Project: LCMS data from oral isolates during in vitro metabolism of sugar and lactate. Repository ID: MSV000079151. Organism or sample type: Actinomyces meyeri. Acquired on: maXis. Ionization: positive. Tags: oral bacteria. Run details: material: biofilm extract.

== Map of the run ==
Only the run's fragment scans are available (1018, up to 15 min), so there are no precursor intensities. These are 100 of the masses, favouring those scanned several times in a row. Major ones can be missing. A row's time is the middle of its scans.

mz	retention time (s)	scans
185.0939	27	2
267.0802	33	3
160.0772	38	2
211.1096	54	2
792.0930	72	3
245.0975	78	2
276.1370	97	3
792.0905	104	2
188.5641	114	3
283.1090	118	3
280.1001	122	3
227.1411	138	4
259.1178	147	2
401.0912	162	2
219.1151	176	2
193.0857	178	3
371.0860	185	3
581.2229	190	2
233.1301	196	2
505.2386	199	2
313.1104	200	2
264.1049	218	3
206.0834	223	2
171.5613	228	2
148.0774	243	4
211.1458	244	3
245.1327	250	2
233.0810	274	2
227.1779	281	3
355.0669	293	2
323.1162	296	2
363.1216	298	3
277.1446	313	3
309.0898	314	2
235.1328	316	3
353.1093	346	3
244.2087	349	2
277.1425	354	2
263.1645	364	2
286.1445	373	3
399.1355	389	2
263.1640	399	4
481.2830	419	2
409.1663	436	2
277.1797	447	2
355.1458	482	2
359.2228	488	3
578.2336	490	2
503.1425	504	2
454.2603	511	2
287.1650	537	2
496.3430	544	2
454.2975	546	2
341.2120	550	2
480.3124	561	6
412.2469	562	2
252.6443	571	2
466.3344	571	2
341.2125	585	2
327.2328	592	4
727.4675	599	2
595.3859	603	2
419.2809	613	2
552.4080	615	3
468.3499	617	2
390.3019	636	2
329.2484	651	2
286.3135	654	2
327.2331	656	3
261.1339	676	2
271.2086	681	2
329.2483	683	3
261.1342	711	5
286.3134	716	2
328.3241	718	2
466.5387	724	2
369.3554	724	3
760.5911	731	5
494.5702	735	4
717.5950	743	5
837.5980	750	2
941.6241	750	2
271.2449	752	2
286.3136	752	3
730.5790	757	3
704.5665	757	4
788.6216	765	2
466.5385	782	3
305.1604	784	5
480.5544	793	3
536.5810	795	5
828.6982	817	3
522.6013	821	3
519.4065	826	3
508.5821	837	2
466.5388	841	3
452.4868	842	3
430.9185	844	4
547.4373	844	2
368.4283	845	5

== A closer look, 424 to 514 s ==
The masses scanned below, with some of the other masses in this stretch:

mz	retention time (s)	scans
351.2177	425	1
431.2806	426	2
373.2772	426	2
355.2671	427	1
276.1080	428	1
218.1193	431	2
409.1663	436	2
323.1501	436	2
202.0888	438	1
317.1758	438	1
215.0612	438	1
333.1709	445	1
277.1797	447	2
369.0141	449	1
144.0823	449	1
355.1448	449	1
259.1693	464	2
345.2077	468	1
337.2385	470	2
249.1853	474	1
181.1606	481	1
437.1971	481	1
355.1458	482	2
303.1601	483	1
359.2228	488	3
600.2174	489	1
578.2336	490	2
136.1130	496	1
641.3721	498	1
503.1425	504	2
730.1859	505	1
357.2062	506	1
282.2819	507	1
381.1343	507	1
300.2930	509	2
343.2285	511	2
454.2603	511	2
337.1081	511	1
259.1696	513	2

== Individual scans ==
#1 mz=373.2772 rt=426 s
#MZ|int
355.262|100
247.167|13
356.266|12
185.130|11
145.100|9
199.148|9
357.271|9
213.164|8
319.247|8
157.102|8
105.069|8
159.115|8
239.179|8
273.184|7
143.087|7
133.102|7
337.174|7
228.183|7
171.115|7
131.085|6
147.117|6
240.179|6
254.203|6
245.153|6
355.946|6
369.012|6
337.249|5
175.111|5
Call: Fragments: 355.262 C24H35O2+, 247.167 C16H23O2+, 199.148 C15H19+, 145.100 C11H13+. The ion is C24H37O3+. Class: Steroids and steroid derivatives.

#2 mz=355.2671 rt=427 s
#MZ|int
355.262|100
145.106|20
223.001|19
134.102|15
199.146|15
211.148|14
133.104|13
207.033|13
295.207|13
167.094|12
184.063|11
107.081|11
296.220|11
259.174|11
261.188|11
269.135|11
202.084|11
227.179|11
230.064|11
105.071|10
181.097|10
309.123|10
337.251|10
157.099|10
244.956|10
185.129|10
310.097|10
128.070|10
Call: Mass differences fit H2O to 337.251. Best ion formula, uncertain: C24H35O2+. This scan alone may not settle the call. Some main peaks are unassigned, so the spectrum may be mixed.

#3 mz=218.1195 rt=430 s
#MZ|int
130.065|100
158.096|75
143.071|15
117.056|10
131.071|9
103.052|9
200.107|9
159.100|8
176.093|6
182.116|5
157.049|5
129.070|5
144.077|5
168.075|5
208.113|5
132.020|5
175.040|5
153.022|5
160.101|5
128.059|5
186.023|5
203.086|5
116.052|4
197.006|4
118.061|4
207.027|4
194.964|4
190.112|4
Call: Mass differences fit C2H4O2 to 158.096. Assigned ions: 200.107 C13H14NO+, 158.096 C11H12N+, 130.065 C9H8N+, 103.052 C8H7+. Likely formula C13H15NO2 ([M+H]+, ion C13H16NO2+). Class: Indoles and derivatives.
Structure candidates for C13H15NO2 [M+H]+, most likely first: 0.19 5-(1H-indol-3-yl)pentanoic acid, O=C(O)CCCCc1c[nH]c2ccccc12; 0.08 COC(=O)CCCc1c[nH]c2ccccc12; 0.73 none of these

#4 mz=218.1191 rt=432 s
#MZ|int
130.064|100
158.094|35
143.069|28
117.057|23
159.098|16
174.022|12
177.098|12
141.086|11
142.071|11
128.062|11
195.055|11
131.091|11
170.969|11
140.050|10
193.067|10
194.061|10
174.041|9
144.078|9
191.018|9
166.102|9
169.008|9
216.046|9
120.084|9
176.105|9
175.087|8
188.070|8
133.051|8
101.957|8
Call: Likely formula C13H15NO2 ([M+H]+, ion C13H16NO2+). Class: Indoles and derivatives.
Structure candidates for C13H15NO2 [M+H]+, most likely first: 0.16 5-(1H-indol-3-yl)pentanoic acid, O=C(O)CCCCc1c[nH]c2ccccc12; 0.08 COC(=O)CCCc1c[nH]c2ccccc12; 0.76 none of these

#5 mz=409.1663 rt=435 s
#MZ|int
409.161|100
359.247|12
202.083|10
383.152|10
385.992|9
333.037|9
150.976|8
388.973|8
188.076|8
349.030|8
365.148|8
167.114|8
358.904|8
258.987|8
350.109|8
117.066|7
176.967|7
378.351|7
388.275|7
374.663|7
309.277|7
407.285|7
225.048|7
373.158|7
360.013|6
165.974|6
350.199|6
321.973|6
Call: Best ion formula, uncertain: C22H26NaO6+. This ion alone may not settle the call.

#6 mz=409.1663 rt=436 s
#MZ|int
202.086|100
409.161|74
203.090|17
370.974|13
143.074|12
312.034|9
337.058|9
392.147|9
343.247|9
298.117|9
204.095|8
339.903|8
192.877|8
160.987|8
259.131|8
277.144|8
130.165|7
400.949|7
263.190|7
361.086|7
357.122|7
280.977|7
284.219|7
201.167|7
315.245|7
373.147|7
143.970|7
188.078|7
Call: Best ion formula, uncertain: C22H26NaO6+. This ion alone may not settle the call. Some main peaks are unassigned, so the spectrum may be mixed.

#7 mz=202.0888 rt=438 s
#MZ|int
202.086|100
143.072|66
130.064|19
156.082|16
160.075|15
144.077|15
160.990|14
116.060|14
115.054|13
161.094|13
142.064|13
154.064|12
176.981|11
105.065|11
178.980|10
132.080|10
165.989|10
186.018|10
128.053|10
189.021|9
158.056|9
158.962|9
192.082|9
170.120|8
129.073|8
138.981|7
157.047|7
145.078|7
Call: Mass differences fit CH2O2 to 156.082. Best ion formula, uncertain: C12H12NO2+. This spectrum alone may not be enough to confirm it.

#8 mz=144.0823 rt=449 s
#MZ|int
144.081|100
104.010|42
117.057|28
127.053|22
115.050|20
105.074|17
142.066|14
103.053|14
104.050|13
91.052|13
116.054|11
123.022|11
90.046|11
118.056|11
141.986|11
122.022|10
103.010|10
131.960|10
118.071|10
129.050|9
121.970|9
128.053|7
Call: Assigned ions: 127.053 C10H7+, 104.050 C7H6N+, 103.053 C8H7+. Best ion formula, uncertain: C10H10N+.

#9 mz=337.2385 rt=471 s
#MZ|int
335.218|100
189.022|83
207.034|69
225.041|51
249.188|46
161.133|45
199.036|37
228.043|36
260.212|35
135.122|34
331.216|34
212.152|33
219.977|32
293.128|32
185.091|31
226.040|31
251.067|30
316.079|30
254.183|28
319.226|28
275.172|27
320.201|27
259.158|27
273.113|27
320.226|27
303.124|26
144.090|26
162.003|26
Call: Mass differences fit H2O to 319.226. Assigned ions: 319.226 C20H31O3+, 161.133 C12H17+. Best ion formula, uncertain: C20H33O4+. Some main peaks are unassigned, so the spectrum may be mixed.

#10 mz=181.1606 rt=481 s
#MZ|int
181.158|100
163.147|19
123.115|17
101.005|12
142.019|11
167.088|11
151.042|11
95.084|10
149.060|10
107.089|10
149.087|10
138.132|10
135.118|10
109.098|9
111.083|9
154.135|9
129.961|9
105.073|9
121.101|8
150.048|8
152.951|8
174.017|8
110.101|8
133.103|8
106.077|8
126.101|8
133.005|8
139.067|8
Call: Mass differences fit C2H6O to 135.118. Assigned ions: 163.147 C12H19+, 123.115 C9H15+. Best ion formula, uncertain: C12H21O+.

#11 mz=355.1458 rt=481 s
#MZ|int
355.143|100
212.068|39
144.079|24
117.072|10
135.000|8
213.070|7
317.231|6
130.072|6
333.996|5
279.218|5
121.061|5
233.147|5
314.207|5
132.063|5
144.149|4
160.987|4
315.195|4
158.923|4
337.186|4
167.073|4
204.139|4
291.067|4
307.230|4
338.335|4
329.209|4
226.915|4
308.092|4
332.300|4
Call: Assigned ions: 212.068 C13H10NO2+, 144.079 C10H10N+. Best ion formula, uncertain: C23H19N2O2+.

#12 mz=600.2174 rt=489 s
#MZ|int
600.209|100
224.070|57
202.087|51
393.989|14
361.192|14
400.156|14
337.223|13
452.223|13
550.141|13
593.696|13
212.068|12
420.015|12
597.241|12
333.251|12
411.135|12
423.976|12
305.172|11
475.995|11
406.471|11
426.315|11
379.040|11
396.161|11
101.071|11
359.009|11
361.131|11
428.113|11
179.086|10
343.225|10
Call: Low-mass fragments fit 101.071 C4H9N2O+. Formula candidates: C23H38NO17+ 0.18.

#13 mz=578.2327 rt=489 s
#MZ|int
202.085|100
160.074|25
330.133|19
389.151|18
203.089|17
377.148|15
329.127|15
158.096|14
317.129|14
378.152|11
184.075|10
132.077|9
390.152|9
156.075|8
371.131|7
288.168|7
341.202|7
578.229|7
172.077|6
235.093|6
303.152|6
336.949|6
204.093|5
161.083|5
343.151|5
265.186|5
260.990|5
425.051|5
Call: No annotation.

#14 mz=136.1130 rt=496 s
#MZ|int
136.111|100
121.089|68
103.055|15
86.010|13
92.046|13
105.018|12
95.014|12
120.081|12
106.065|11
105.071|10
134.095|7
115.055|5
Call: Fragment formulas: 120.081 C8H10N+, 106.065 C7H8N+. The ion is C9H14N+.

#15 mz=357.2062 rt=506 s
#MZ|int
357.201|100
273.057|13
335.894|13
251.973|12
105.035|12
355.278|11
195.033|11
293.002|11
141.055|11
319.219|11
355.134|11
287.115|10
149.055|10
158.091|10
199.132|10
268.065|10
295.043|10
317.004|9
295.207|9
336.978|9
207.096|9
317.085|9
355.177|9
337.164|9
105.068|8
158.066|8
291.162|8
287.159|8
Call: Best ion formula, uncertain: C20H30NaO4+. This ion alone may not settle the call.

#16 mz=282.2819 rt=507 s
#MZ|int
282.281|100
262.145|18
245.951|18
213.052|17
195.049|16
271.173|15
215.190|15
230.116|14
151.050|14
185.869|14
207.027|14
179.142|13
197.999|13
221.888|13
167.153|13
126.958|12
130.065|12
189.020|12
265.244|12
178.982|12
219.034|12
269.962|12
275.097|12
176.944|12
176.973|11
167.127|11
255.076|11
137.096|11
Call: Best ion formula, uncertain: C18H36NO+. This scan alone may not settle the call. Some main peaks are unassigned, so the spectrum may be mixed.

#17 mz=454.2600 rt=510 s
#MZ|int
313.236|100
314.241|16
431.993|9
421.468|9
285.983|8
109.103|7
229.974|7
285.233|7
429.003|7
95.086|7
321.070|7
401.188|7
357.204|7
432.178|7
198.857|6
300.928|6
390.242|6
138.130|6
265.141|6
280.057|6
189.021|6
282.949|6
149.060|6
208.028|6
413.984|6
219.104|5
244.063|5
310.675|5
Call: Mass differences fit C2H8NO4P to 313.236. Fragment formulas: 357.204 C15H34O7P+, 313.236 C18H33O4+, 95.086 C7H11+. Best ion formula, uncertain: C20H41NO8P+. Class: Glycerophospholipids.

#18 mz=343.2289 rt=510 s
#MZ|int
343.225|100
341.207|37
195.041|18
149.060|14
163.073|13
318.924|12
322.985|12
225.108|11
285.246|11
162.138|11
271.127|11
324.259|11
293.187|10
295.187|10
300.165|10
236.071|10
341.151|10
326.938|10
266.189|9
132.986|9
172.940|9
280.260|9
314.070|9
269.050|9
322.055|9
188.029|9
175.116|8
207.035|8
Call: Peaks explained: 293.187 C21H25O+, 149.060 C9H9O2+. Best ion formula, uncertain: C22H31O3+.

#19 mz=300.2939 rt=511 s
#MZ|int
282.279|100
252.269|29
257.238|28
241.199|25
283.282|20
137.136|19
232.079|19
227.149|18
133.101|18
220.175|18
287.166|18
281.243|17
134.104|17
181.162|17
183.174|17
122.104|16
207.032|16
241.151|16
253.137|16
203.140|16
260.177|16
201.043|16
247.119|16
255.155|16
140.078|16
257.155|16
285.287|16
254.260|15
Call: Assigned product ions: 282.279 C18H36NO+, 252.269 C17H34N+. Best ion formula, uncertain: C18H38NO2+. Some main peaks are unassigned, so the spectrum may be mixed.

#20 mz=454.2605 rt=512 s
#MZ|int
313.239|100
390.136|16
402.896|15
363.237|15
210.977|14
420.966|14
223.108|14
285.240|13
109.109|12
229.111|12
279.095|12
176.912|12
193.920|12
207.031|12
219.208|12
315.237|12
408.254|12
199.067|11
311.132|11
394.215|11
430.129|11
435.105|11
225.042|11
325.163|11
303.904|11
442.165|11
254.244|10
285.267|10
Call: Mass differences fit CH2O2 to 408.254, C2H8NO4P to 313.239.

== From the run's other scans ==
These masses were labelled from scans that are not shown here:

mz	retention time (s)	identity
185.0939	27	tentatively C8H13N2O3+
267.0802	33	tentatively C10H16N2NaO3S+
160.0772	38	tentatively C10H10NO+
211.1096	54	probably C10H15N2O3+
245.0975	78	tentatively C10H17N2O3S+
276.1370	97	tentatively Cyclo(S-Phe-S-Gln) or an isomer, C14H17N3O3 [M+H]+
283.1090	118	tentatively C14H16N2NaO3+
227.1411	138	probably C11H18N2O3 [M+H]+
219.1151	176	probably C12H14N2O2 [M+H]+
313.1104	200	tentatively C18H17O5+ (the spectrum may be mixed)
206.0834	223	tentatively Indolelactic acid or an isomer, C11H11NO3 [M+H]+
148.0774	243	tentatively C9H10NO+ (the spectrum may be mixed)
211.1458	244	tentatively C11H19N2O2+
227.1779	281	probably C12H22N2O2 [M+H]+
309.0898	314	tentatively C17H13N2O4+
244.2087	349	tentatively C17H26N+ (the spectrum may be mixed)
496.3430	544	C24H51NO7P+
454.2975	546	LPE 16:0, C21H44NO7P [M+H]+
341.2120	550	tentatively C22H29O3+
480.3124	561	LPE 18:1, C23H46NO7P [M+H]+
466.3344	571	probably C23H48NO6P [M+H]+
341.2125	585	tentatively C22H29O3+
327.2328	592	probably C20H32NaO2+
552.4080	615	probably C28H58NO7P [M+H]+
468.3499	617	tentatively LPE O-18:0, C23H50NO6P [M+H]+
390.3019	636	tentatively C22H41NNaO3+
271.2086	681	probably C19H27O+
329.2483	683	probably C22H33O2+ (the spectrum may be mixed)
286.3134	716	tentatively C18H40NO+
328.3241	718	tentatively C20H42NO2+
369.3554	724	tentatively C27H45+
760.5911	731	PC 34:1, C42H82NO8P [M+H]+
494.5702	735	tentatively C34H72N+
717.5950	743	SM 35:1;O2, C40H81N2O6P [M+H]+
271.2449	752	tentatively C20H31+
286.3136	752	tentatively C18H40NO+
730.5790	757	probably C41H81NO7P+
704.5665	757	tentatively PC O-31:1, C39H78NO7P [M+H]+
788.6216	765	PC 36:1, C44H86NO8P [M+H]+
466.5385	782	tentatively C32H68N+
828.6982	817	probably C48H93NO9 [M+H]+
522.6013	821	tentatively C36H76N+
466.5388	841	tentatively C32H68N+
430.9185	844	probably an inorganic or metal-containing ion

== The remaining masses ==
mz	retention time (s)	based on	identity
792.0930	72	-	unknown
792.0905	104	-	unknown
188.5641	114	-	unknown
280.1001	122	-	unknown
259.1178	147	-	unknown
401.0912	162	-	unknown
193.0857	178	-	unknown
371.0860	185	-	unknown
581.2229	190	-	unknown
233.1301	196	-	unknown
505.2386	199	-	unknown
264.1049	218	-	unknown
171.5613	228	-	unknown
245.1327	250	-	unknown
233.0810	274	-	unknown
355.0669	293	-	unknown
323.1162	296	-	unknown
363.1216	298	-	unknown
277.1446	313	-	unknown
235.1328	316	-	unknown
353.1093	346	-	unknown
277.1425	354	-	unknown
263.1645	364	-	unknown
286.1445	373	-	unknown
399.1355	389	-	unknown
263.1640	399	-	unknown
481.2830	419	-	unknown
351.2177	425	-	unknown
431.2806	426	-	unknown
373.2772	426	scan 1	C24H37O3+
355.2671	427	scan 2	tentatively C24H35O2+ (the spectrum may be mixed)
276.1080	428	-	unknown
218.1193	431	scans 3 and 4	probably C13H15NO2 [M+H]+
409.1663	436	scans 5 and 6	tentatively C22H26NaO6+
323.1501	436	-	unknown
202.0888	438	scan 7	tentatively C12H12NO2+
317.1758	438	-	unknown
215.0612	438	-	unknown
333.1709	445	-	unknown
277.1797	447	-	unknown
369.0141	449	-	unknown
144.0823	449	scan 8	tentatively C10H10N+
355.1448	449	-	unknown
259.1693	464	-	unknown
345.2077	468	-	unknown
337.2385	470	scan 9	tentatively C20H33O4+ (the spectrum may be mixed)
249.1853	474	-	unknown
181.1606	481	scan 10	tentatively C12H21O+
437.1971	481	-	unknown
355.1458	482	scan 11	tentatively C23H19N2O2+
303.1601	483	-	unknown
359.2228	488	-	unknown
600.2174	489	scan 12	unknown
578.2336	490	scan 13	unknown
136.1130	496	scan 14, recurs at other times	C9H14N+ (perhaps background, or a peak's tail)
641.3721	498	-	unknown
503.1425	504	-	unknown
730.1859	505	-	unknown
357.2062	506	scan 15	tentatively C20H30NaO4+
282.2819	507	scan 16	tentatively C18H36NO+ (the spectrum may be mixed)
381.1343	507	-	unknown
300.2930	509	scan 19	tentatively C18H38NO2+ (the spectrum may be mixed)
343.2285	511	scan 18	tentatively C22H31O3+
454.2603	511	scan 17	tentatively C20H41NO8P+
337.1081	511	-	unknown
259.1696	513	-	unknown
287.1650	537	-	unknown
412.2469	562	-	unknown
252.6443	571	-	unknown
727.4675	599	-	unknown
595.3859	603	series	probably an ethoxylated polymer, in a series 44.026 Da apart in neutral mass
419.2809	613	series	probably an ethoxylated polymer, in a series 44.026 Da apart in neutral mass
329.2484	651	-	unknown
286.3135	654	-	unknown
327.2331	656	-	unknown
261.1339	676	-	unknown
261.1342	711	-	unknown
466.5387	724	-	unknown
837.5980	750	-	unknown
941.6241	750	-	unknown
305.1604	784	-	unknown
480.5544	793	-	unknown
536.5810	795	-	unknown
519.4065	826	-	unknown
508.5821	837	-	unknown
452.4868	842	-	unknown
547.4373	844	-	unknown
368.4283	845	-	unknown